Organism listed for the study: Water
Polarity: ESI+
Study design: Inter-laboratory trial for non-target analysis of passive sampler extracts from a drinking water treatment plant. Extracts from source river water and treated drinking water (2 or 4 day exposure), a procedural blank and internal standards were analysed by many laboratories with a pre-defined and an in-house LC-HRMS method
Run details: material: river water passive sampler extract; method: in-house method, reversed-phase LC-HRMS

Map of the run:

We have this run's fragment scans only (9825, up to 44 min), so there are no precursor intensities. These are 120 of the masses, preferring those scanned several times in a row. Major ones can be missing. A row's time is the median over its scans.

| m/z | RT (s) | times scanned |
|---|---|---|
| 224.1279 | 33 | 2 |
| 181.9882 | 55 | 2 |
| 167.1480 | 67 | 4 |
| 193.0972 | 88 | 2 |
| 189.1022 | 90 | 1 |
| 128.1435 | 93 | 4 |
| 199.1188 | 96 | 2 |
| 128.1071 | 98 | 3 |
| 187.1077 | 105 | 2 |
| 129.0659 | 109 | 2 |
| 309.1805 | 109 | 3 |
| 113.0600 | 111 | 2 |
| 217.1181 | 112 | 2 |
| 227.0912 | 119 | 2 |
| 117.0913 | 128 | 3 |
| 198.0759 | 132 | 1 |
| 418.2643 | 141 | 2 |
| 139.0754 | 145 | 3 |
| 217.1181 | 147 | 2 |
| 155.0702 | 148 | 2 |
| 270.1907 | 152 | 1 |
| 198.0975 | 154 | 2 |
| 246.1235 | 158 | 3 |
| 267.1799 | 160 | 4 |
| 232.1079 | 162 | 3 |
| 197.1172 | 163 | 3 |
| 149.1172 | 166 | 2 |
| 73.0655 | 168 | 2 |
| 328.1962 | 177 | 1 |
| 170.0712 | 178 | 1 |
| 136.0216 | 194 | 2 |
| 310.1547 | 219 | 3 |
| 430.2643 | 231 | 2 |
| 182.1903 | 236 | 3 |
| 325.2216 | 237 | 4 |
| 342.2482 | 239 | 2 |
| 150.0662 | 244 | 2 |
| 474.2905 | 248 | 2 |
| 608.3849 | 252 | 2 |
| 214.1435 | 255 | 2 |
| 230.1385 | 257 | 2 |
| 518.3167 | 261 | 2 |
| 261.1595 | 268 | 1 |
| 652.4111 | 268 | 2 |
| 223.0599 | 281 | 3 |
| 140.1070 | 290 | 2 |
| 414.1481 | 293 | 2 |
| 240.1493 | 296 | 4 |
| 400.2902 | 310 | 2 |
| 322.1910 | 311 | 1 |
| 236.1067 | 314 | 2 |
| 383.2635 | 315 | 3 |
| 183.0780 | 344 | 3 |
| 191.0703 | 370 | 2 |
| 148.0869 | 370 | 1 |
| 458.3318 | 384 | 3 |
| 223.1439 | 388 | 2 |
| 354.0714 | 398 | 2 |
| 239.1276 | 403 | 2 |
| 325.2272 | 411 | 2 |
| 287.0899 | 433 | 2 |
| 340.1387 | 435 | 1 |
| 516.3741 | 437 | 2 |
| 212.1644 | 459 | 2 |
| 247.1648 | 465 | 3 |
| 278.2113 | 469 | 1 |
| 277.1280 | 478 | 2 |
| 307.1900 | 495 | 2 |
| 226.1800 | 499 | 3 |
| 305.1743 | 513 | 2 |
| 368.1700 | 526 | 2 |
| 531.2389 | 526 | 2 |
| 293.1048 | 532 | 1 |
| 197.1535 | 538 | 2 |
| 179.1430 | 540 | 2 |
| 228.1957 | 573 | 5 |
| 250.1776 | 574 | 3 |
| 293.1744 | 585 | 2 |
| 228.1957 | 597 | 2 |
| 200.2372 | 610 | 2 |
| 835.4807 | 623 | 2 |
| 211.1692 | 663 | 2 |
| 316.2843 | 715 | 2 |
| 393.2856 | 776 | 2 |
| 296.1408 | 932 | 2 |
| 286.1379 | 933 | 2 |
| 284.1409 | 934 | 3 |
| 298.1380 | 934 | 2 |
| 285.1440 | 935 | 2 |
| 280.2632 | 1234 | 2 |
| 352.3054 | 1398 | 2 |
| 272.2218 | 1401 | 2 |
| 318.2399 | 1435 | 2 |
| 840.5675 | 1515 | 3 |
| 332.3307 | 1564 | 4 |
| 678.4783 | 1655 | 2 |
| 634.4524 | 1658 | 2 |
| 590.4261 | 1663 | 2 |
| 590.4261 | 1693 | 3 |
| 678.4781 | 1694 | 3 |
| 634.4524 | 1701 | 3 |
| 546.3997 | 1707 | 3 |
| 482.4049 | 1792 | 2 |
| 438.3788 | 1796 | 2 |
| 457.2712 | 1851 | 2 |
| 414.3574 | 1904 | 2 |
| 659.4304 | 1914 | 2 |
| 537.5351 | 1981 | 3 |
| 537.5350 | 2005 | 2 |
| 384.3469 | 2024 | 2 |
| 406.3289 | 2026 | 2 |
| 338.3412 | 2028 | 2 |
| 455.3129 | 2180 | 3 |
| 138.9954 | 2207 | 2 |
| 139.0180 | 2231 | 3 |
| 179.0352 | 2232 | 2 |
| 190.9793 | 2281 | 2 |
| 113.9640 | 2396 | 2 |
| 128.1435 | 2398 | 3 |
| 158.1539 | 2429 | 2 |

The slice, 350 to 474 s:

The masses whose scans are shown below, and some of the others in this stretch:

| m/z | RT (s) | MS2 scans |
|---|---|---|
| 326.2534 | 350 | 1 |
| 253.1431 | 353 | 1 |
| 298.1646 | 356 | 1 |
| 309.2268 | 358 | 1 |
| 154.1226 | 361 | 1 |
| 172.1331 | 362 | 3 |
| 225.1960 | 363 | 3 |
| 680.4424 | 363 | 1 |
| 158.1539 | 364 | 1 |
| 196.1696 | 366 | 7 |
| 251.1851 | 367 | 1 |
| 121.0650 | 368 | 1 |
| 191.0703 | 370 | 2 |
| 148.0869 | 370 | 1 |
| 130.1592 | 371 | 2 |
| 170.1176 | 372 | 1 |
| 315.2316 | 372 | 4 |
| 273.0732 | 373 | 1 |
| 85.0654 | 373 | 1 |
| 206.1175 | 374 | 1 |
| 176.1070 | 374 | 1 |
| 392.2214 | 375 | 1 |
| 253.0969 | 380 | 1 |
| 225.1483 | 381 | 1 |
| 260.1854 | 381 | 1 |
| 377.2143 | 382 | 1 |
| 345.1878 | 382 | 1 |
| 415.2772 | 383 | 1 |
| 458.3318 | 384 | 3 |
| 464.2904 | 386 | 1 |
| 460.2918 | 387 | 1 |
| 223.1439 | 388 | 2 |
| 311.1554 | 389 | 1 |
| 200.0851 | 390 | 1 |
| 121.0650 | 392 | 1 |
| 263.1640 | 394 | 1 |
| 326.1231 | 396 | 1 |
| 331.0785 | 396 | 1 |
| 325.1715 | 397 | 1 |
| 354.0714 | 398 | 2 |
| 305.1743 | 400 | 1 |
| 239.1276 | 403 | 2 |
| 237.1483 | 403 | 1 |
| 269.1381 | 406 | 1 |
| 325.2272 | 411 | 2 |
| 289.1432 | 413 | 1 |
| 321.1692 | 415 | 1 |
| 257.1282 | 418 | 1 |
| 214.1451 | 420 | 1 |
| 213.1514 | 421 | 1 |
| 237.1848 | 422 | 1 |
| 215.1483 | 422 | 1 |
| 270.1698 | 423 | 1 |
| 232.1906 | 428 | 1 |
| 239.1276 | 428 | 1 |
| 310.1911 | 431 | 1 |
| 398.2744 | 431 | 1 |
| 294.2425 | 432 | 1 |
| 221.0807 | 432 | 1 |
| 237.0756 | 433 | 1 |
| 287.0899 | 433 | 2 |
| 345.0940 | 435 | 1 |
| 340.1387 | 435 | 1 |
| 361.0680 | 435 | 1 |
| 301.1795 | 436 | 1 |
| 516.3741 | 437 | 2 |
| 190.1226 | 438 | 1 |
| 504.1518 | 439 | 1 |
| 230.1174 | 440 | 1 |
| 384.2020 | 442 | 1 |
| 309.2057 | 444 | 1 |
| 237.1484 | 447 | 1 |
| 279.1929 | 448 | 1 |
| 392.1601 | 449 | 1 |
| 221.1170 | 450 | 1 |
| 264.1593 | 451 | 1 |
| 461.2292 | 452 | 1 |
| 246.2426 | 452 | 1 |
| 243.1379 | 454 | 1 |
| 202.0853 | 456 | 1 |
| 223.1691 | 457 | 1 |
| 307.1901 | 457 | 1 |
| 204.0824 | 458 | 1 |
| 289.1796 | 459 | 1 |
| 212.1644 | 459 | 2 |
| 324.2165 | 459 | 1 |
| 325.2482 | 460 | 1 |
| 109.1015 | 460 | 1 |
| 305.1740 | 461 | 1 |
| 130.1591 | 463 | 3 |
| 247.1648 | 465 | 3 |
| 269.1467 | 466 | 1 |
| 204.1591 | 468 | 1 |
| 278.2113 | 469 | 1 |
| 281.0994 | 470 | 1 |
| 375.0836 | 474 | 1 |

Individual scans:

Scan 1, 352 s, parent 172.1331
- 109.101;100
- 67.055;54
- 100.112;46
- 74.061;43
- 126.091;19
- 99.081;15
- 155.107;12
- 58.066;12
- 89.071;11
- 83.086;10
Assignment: Composition C9H18NO2+; not identified further.

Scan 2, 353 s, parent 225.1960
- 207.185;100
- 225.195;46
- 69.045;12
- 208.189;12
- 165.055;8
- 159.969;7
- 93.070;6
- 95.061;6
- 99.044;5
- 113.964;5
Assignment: Peaks explained: 207.185 C13H23N2+, 95.061 C5H7N2+, 93.070 C7H9+, 69.045 C3H5N2+. Ion C13H25N2O+, likely [M+H]+ of C13H24N2O; structure open.
Possible structures for C13H24N2O [M+H]+ (probability):
1-(1H-imidazol-2-yl)decan-1-ol, CCCCCCCCCC(O)c1ncc[nH]1, p=36%
1-(1H-imidazol-2-yl)decan-2-ol, CCCCCCCCC(O)Cc1ncc[nH]1, p=12%
CCCCCCCCCC(O)c1cnc[nH]1 (in silico), p=4%
not listed, p=48%

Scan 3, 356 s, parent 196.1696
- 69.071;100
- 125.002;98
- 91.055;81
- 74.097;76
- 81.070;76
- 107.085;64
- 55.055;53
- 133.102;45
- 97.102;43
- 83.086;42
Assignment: Assigned product ions: 91.055 C7H7+, 69.071 C5H9+. Composition C12H22NO+; not identified further.

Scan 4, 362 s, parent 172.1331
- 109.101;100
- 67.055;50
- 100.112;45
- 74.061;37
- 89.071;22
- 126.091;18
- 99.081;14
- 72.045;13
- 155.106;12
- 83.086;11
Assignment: Assigned product ions: 109.101 C8H13+, 99.081 C6H11O+, 67.055 C5H7+. Composition C9H18NO2+; not identified further.

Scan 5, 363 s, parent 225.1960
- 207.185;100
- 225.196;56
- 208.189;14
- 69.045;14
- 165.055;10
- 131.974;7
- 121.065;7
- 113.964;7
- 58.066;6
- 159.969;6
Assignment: Peaks explained: 207.185 C13H23N2+, 69.045 C3H5N2+. Ion C13H25N2O+, likely [M+H]+ of C13H24N2O; structure open.
Possible structures for C13H24N2O [M+H]+ (probability):
1-(1H-imidazol-2-yl)decan-1-ol, CCCCCCCCCC(O)c1ncc[nH]1, p=36%
1-(1H-imidazol-2-yl)decan-2-ol, CCCCCCCCC(O)Cc1ncc[nH]1, p=12%
CCCCCCCCCC(O)c1cnc[nH]1 (in silico), p=4%
not listed, p=48%

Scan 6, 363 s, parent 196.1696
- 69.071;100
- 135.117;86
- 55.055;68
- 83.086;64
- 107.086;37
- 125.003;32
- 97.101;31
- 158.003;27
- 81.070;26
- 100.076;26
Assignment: Fragment formulas: 135.117 C10H15+, 69.071 C5H9+, 55.055 C4H7+. Composition C12H22NO+; not identified further.

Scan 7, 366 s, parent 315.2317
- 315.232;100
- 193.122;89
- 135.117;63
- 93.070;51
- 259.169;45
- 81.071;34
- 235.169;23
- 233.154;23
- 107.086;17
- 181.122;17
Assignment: Assigned product ions: 259.169 C17H23O2+, 193.122 C12H17O2+, 135.117 C10H15+, 93.070 C7H9+. Ion C21H31O2+, likely [M+H]+ of C21H30O2; structure open.
Possible structures for C21H30O2 [M+H]+ (probability):
delta9-Tetrahydrocannabinol, CCCCCc1cc(O)c2c(c1)OC(C)(C)C1CCC(C)=CC21, p=21%
Cannabidiol, C=C(C)C1CCC(C)=CC1c1c(O)cc(CCCCC)cc1O, p=19%
Isotetrahydrocannabinol, C=C(C)C1CCC2(C)CC1c1c(O)cc(CCCCC)cc1O2, p=4%
C=C(C)C1CCC=C(C)C1c1c(O)cc(CCCCC)cc1O, p=4%
CC=CC1CCC(C)=CC1c1c(O)cc(CCCCC)cc1O, p=4%
not listed, p=48%

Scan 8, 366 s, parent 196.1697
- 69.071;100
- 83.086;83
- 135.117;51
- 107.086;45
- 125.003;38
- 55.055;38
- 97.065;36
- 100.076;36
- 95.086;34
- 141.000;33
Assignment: Assigned product ions: 83.086 C6H11+, 69.071 C5H9+. Composition C12H22NO+; not identified further.

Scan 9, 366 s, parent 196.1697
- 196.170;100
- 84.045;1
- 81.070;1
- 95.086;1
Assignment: Composition C12H22NO+; not identified further.

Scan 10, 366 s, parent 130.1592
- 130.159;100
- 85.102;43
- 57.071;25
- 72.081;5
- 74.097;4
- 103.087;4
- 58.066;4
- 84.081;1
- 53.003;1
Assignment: Composition C8H20N+; not identified further. Likely class: Organonitrogen compounds.

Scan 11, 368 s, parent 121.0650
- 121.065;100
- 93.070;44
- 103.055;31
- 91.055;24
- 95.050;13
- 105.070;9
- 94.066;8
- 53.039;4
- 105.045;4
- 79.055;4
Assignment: Fragments: 103.055 C8H7+, 95.050 C6H7O+, 93.070 C7H9+, 91.055 C7H7+, 79.055 C6H7+, 53.039 C4H5+. Composition C8H9O+; not identified further. Likely class: Benzene and substituted derivatives.

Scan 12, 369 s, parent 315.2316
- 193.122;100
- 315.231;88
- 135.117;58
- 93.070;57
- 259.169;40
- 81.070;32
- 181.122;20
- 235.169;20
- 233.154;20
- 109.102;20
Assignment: Peaks explained: 193.122 C12H17O2+, 135.117 C10H15+, 93.070 C7H9+. Ion C21H31O2+, likely [M+H]+ of C21H30O2; structure open.
Possible structures for C21H30O2 [M+H]+ (probability):
delta9-Tetrahydrocannabinol, CCCCCc1cc(O)c2c(c1)OC(C)(C)C1CCC(C)=CC21, p=21%
Cannabidiol, C=C(C)C1CCC(C)=CC1c1c(O)cc(CCCCC)cc1O, p=19%
Isotetrahydrocannabinol, C=C(C)C1CCC2(C)CC1c1c(O)cc(CCCCC)cc1O2, p=4%
C=C(C)C1CCC=C(C)C1c1c(O)cc(CCCCC)cc1O, p=4%
CC=CC1CCC(C)=CC1c1c(O)cc(CCCCC)cc1O, p=4%
not listed, p=48%

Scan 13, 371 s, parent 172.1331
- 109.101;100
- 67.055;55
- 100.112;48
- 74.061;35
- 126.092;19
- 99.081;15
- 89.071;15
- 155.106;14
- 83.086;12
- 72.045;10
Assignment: Peaks explained: 109.101 C8H13+, 67.055 C5H7+. Composition C9H18NO2+; not identified further.

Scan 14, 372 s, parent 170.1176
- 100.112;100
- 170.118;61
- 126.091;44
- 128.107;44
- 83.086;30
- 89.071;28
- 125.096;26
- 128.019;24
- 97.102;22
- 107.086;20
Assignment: Peaks explained: 128.107 C7H14NO+, 126.091 C7H12NO+, 100.112 C6H14N+, 83.086 C6H11+. Composition C9H16NO2+; not identified further.

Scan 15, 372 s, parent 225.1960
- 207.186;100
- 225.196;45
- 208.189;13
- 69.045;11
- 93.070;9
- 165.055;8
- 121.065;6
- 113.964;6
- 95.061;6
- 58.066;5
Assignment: Fragment formulas: 207.186 C13H23N2+, 121.065 C8H9O+, 93.070 C7H9+, 69.045 C3H5N2+. Ion C13H25N2O+, likely [M+H]+ of C13H24N2O; structure open.
Possible structures for C13H24N2O [M+H]+ (probability):
1-(1H-imidazol-2-yl)decan-1-ol, CCCCCCCCCC(O)c1ncc[nH]1, p=36%
1-(1H-imidazol-2-yl)decan-2-ol, CCCCCCCCC(O)Cc1ncc[nH]1, p=12%
CCCCCCCCCC(O)c1cnc[nH]1 (in silico), p=4%
not listed, p=48%

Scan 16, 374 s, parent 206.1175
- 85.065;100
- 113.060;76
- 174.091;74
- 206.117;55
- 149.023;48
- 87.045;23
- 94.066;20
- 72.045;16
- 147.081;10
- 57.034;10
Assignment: Assigned product ions: 174.091 C11H12NO+, 113.060 C6H9O2+, 85.065 C5H9O+. Ion C12H16NO2+, likely [M+H]+ of C12H15NO2; structure open.
Possible structures for C12H15NO2 [M+H]+ (probability):
5-oxo-N-phenylhexanamide, CC(=O)CCCC(=O)Nc1ccccc1, p=43%
4-anilino-4-methoxy-2-methylbut-2-enal, COC(C=C(C)C=O)Nc1ccccc1, p=3%
not listed, p=54%

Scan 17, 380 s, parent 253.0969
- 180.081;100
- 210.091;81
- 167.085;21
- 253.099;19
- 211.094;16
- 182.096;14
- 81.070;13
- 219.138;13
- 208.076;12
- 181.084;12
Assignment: Peaks explained: 210.091 C14H12NO+, 182.096 C13H12N+, 180.081 C13H10N+, 167.085 C13H11+. Ion C15H13N2O2+, likely [M+H]+ of C15H12N2O2; structure open.
Possible structures for C15H12N2O2 [M+H]+ (probability):
Oxcarbazepine, NC(=O)N1c2ccccc2CC(=O)c2ccccc21, p=17%
Carbamazepine-10,11-epoxide, NC(=O)N1c2ccccc2C2OC2c2ccccc21, p=7%
NC(=O)N1C2=CC3OC3C=C2C=Cc2ccccc21, p=3%
not listed, p=73%

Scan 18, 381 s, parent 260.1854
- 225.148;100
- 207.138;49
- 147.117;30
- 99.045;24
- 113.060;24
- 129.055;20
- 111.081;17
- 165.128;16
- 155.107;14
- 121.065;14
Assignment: Assigned product ions: 225.148 C13H21O3+, 207.138 C13H19O2+. Ion C13H26NO4+, likely [M+NH4]+ of C13H22O4; structure open.

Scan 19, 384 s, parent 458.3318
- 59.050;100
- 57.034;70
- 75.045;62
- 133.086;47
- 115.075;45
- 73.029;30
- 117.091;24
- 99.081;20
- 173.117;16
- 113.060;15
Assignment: Fragments: 59.050 C3H7O+, 57.034 C3H5O+. Ion C21H48NO9+, likely [M+NH4]+ of C21H44O9; structure open. Likely class: Organooxygen compounds.
Possible structures for C21H44O9 [M+NH4]+ (probability):
CC(O)COC(C)COCC(COCC(C)OCC(C)O)OCC(C)OCC(C)O, p=18%
CC(CO)OCC(C)OCC(C)OCC(C)OCC(C)OCC(C)OCC(O)CO, p=9%
CC(O)COC(CO)COC(C)COC(C)COC(C)COC(C)COC(C)CO (in silico), p=5%
not listed, p=68%

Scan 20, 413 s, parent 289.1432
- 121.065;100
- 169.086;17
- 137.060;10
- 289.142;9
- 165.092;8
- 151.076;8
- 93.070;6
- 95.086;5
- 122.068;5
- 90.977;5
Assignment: Peaks explained: 169.086 C9H13O3+, 121.065 C8H9O+. Ion C17H21O4+, likely [M+H]+ of C17H20O4; structure open.

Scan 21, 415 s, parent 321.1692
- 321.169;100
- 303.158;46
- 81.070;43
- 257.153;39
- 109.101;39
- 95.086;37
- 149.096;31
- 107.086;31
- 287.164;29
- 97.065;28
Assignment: Ion C18H25O5+, likely [M+H]+ of C18H24O5; structure open.

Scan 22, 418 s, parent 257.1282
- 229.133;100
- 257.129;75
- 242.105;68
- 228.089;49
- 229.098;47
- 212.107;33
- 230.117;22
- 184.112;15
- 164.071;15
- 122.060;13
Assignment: Assigned ions: 230.117 C14H16NO2+, 229.133 C14H17N2O+, 229.098 C13H13N2O2+, 212.107 C14H14NO+. Composition C15H17N2O2+; not identified further.

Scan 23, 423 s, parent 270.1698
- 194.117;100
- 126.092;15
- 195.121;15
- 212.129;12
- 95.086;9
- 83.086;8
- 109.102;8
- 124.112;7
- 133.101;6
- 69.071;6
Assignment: Peaks explained: 212.129 C11H18NO3+, 194.117 C11H16NO2+, 126.092 C7H12NO+. Composition C14H24NO4+; not identified further.

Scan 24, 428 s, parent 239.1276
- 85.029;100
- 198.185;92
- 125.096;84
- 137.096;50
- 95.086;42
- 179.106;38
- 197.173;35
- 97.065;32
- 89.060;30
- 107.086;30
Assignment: Assigned ions: 137.096 C9H13O+, 125.096 C8H13O+, 85.029 C4H5O2+. Ion C13H19O4+, likely [M+H]+ of C13H18O4; structure open.

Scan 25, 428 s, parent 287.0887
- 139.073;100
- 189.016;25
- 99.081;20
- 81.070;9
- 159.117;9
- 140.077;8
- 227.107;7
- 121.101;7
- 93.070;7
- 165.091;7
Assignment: Assigned ions: 189.016 C8H6NaO4+, 139.073 C6H12NaO2+, 99.081 C6H11O+. Ion C14H16NaO5+, likely [M+Na]+ of C14H16O5; structure open.
Possible structures for C14H16O5 [M+Na]+ (probability):
2-(5-oxohexoxycarbonyl)benzoic acid, CC(=O)CCCCOC(=O)c1ccccc1C(=O)O, p=14%
2-[4-(oxiran-2-yl)butoxycarbonyl]benzoic acid, O=C(O)c1ccccc1C(=O)OCCCCC1CO1, p=6%
not listed, p=80%

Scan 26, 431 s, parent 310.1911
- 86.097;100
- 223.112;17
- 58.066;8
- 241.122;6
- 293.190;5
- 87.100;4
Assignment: Fragment formulas: 223.112 C16H15O+, 86.097 C5H12N+, 58.066 C3H8N+. Likely Benzydamine, CN(C)CCCOc1nn(Cc2ccccc2)c2ccccc12 (C19H23N3O, [M+H]+). Likely class: Benzopyrazoles.
Possible structures for C19H23N3O [M+H]+ (probability):
Benzydamine, CN(C)CCCOc1nn(Cc2ccccc2)c2ccccc12, p=90%
not listed, p=10%

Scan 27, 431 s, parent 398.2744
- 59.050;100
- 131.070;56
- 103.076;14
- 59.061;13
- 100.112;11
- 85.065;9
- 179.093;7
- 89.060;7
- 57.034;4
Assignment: Assigned product ions: 131.070 C6H11O3+, 103.076 C5H11O2+, 89.060 C4H9O2+, 85.065 C5H9O+, 59.050 C3H7O+, 57.034 C3H5O+. Ion C18H40NO8+, likely [M+NH4]+ of C18H36O8; structure open. Likely class: Organooxygen compounds.
Possible structures for C18H36O8 [M+NH4]+ (probability):
CC(O)COC(C)COC(C)COC(C)COC(C)COC(C)C(=O)O (in silico), p=20%
CC(O)COC(C)COC(C)COC(C)C(=O)OC(C)COC(C)CO, p=3%
not listed, p=77%

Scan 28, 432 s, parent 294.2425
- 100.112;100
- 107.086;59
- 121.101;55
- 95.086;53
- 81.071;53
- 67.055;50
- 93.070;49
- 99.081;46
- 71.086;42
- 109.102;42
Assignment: Fragments: 121.101 C9H13+, 107.086 C8H11+, 95.086 C7H11+. Composition C18H32NO2+; not identified further.

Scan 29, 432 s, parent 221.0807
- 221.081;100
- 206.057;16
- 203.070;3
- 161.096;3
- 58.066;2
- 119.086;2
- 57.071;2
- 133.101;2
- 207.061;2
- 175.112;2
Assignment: Fragment formulas: 203.070 C12H11O3+, 119.086 C9H11+. Composition C12H13O4+; not identified further.

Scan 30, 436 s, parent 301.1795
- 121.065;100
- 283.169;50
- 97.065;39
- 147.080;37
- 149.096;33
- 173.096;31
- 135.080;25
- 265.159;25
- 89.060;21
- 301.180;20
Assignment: Peaks explained: 283.169 C19H23O2+, 173.096 C12H13O+, 149.096 C10H13O+, 147.080 C10H11O+, 121.065 C8H9O+, 97.065 C6H9O+. Composition C19H25O3+; not identified further. Likely class: Steroids and steroid derivatives.

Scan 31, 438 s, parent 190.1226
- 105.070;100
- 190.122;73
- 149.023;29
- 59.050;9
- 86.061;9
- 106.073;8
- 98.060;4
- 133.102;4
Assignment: Composition C12H16NO+; not identified further.

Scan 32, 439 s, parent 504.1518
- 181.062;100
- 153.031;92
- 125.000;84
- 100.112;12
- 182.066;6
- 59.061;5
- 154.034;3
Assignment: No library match. Formula candidates: C19H33NNaO9P2+ 0.14. Fragments with one fitting formula: 100.112 C6H14N+.

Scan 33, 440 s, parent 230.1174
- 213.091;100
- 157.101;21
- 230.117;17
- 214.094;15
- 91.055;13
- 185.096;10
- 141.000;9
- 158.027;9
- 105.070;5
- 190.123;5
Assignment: Fragment formulas: 213.091 C14H13O2+, 185.096 C13H13O+, 157.101 C12H13+, 105.070 C8H9+, 91.055 C7H7+. Composition C14H16NO2+; not identified further.

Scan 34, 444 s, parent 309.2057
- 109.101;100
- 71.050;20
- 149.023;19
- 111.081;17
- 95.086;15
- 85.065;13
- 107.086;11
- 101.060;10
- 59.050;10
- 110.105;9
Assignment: Assigned ions: 149.023 C8H5O3+, 111.081 C7H11O+, 109.101 C8H13+, 71.050 C4H7O+. Ion C18H29O4+, likely [M+H]+ of C18H28O4; structure open.

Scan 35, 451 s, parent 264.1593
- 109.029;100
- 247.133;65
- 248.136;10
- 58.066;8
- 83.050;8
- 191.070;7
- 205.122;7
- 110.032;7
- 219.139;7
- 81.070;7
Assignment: Ion formula probably C15H22NO3+.

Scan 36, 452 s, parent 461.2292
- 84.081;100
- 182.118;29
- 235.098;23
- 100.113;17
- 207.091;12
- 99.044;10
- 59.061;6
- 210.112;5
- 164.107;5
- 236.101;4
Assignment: Assigned product ions: 235.098 C14H11N4+, 182.118 C10H16NO2+, 84.081 C5H10N+. Ion C25H29N6O3+, likely [M+H]+ of C25H28N6O3; structure open. Likely class: Benzene and substituted derivatives.
Possible structures for C25H28N6O3 [M+H]+ (probability):
CC(=O)CCC(=O)NC1(C(=O)NCc2ccc(-c3ccccc3-c3nn[nH]n3)cc2)CCCC1 (in silico), p=13%
O=CCCCC(=O)NC1(C(=O)NCc2ccc(-c3ccccc3-c3nn[nH]n3)cc2)CCCC1, p=10%
not listed, p=77%

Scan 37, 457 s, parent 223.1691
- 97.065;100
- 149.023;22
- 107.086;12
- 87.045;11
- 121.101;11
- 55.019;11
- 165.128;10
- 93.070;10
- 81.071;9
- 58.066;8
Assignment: Peaks explained: 107.086 C8H11+, 97.065 C6H9O+. Ion C14H23O2+, likely [M+H]+ of C14H22O2; structure open.

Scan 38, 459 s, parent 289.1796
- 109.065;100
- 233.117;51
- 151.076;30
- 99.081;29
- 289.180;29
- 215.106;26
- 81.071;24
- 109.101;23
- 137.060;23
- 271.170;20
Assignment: Fragment formulas: 233.117 C14H17O3+, 215.106 C14H15O2+, 151.076 C9H11O2+, 109.065 C7H9O+, 99.081 C6H11O+, 81.071 C6H9+. Composition C18H25O3+; not identified further.

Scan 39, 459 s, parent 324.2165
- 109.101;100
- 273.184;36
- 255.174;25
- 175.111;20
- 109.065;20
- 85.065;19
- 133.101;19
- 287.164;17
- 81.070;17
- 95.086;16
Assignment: Fragment formulas: 175.111 C12H15O+, 109.101 C8H13+, 109.065 C7H9O+, 85.065 C5H9O+. Composition C18H30NO4+; not identified further.

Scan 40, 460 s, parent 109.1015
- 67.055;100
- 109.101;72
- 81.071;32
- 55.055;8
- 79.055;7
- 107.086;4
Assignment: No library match. Formula: undetermined. Precursor loses C2H4 to 81.071, C3H6 to 67.055.

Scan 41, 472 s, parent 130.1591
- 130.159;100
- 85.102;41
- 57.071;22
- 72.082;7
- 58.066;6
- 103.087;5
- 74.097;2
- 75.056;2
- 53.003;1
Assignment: Assigned ions: 85.102 C6H13+, 72.082 C4H10N+, 58.066 C3H8N+, 57.071 C4H9+. Composition C8H20N+; not identified further. Likely class: Organonitrogen compounds.

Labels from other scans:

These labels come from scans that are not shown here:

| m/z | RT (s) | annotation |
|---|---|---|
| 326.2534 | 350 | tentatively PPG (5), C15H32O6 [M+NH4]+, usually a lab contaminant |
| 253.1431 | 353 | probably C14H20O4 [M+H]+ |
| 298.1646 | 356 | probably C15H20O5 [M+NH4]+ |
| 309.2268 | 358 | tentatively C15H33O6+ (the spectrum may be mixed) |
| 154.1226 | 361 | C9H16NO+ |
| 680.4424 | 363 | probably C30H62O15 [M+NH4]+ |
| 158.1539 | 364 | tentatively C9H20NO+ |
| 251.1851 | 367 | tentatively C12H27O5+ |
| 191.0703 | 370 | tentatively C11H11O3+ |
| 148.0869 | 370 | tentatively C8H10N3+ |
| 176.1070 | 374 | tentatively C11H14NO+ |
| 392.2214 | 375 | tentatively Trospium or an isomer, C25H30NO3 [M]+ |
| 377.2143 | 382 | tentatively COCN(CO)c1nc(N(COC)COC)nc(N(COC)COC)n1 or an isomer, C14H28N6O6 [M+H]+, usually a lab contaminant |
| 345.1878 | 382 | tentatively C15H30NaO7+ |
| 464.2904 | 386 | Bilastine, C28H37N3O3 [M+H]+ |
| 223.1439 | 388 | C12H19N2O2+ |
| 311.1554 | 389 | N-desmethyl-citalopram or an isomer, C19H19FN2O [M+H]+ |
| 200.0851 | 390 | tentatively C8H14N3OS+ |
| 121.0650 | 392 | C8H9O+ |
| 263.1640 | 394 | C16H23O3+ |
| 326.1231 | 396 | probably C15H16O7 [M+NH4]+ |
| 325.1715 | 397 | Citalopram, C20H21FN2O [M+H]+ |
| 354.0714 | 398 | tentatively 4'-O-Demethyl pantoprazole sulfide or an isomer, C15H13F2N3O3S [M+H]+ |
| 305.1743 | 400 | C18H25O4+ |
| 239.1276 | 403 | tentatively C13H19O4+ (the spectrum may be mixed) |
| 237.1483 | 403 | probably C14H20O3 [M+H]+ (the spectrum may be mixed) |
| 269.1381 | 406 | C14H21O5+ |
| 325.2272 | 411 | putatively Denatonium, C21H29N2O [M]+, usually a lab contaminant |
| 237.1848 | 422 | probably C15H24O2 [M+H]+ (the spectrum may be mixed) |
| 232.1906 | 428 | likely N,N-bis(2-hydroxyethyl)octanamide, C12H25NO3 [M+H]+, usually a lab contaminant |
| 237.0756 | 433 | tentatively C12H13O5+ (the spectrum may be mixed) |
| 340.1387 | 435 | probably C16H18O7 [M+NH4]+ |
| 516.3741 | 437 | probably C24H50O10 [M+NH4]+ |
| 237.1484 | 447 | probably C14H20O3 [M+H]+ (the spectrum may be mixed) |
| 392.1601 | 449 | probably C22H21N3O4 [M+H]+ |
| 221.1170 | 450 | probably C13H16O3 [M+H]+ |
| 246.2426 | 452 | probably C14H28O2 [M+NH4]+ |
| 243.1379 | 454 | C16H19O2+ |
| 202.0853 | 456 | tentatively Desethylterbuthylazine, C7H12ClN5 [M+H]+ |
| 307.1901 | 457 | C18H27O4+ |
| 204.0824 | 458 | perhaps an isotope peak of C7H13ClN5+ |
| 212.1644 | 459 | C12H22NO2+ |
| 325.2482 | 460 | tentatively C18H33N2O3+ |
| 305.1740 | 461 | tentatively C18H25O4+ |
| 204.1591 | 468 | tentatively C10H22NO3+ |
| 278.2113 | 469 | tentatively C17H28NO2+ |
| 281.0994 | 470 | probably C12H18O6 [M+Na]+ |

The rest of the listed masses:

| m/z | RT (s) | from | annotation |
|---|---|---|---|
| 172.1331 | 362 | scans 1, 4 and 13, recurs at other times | C9H18NO2+ (perhaps background, or a peak's tail) |
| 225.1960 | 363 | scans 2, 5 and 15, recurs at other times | probably C13H24N2O [M+H]+ (perhaps background, or a peak's tail) |
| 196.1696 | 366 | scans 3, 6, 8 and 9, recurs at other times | C12H22NO+ (perhaps background, or a peak's tail) |
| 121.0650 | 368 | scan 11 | C8H9O+ |
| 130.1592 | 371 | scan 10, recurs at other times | C8H20N+ (perhaps background, or a peak's tail) |
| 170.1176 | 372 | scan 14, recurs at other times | C9H16NO2+ (perhaps background, or a peak's tail) |
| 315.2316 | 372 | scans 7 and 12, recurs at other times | probably C21H30O2 [M+H]+ (perhaps background, or a peak's tail) |
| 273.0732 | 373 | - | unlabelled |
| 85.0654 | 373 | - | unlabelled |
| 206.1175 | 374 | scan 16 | probably C12H15NO2 [M+H]+ |
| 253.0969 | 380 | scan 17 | probably C15H12N2O2 [M+H]+ |
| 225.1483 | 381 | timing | probably [M+H-H2O]+ of the molecule that gives 260.1854 (C13H22O4) |
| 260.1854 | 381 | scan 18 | probably C13H22O4 [M+NH4]+ |
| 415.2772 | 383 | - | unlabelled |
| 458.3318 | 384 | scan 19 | probably C21H44O9 [M+NH4]+ |
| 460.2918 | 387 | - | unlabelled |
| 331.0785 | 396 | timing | probably [M+Na]+ of the molecule that gives 326.1231 (C15H16O7) |
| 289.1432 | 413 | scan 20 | probably C17H20O4 [M+H]+ |
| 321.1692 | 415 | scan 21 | probably C18H24O5 [M+H]+ |
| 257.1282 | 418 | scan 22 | C15H17N2O2+ |
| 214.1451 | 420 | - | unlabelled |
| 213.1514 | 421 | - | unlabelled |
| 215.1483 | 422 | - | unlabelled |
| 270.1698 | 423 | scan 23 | C14H24NO4+ |
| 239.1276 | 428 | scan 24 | probably C13H18O4 [M+H]+ |
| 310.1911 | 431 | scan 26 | likely Benzydamine, C19H23N3O [M+H]+ |
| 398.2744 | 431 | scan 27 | probably C18H36O8 [M+NH4]+ |
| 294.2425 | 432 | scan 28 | C18H32NO2+ |
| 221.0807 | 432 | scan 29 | C12H13O4+ |
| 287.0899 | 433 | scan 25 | probably C14H16O5 [M+Na]+ |
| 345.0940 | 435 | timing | probably [M+Na]+ of the molecule that gives 340.1387 (C16H18O7) |
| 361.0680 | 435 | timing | probably [M+K]+ of the molecule that gives 340.1387 (C16H18O7) |
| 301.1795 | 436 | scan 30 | C19H25O3+ |
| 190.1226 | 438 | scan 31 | C12H16NO+ |
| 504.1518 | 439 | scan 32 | unlabelled |
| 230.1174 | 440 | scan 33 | C14H16NO2+ |
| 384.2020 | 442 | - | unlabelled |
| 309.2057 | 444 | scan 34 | probably C18H28O4 [M+H]+ |
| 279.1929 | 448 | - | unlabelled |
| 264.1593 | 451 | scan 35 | tentatively C15H22NO3+ |
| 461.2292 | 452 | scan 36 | probably C25H28N6O3 [M+H]+ |
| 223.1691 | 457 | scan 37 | probably C14H22O2 [M+H]+ |
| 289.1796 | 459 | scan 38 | C18H25O3+ |
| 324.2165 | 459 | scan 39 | C18H30NO4+ |
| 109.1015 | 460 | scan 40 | unlabelled |
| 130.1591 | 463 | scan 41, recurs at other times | C8H20N+ (perhaps background, or a peak's tail) |
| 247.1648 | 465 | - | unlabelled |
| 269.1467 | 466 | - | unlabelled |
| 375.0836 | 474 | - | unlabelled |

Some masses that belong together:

- At 381 s, 2 masses probably come from one molecule, C13H22O4: 260.1854 [M+NH4]+ and 225.1483 [M+H-H2O]+.
- At 396 s, 2 masses probably come from one molecule, C15H16O7: 326.1231 [M+NH4]+ and 331.0785 [M+Na]+.
- At 435 s, 3 masses probably come from one molecule, C16H18O7: 340.1387 [M+NH4]+, 345.0940 [M+Na]+ and 361.0680 [M+K]+.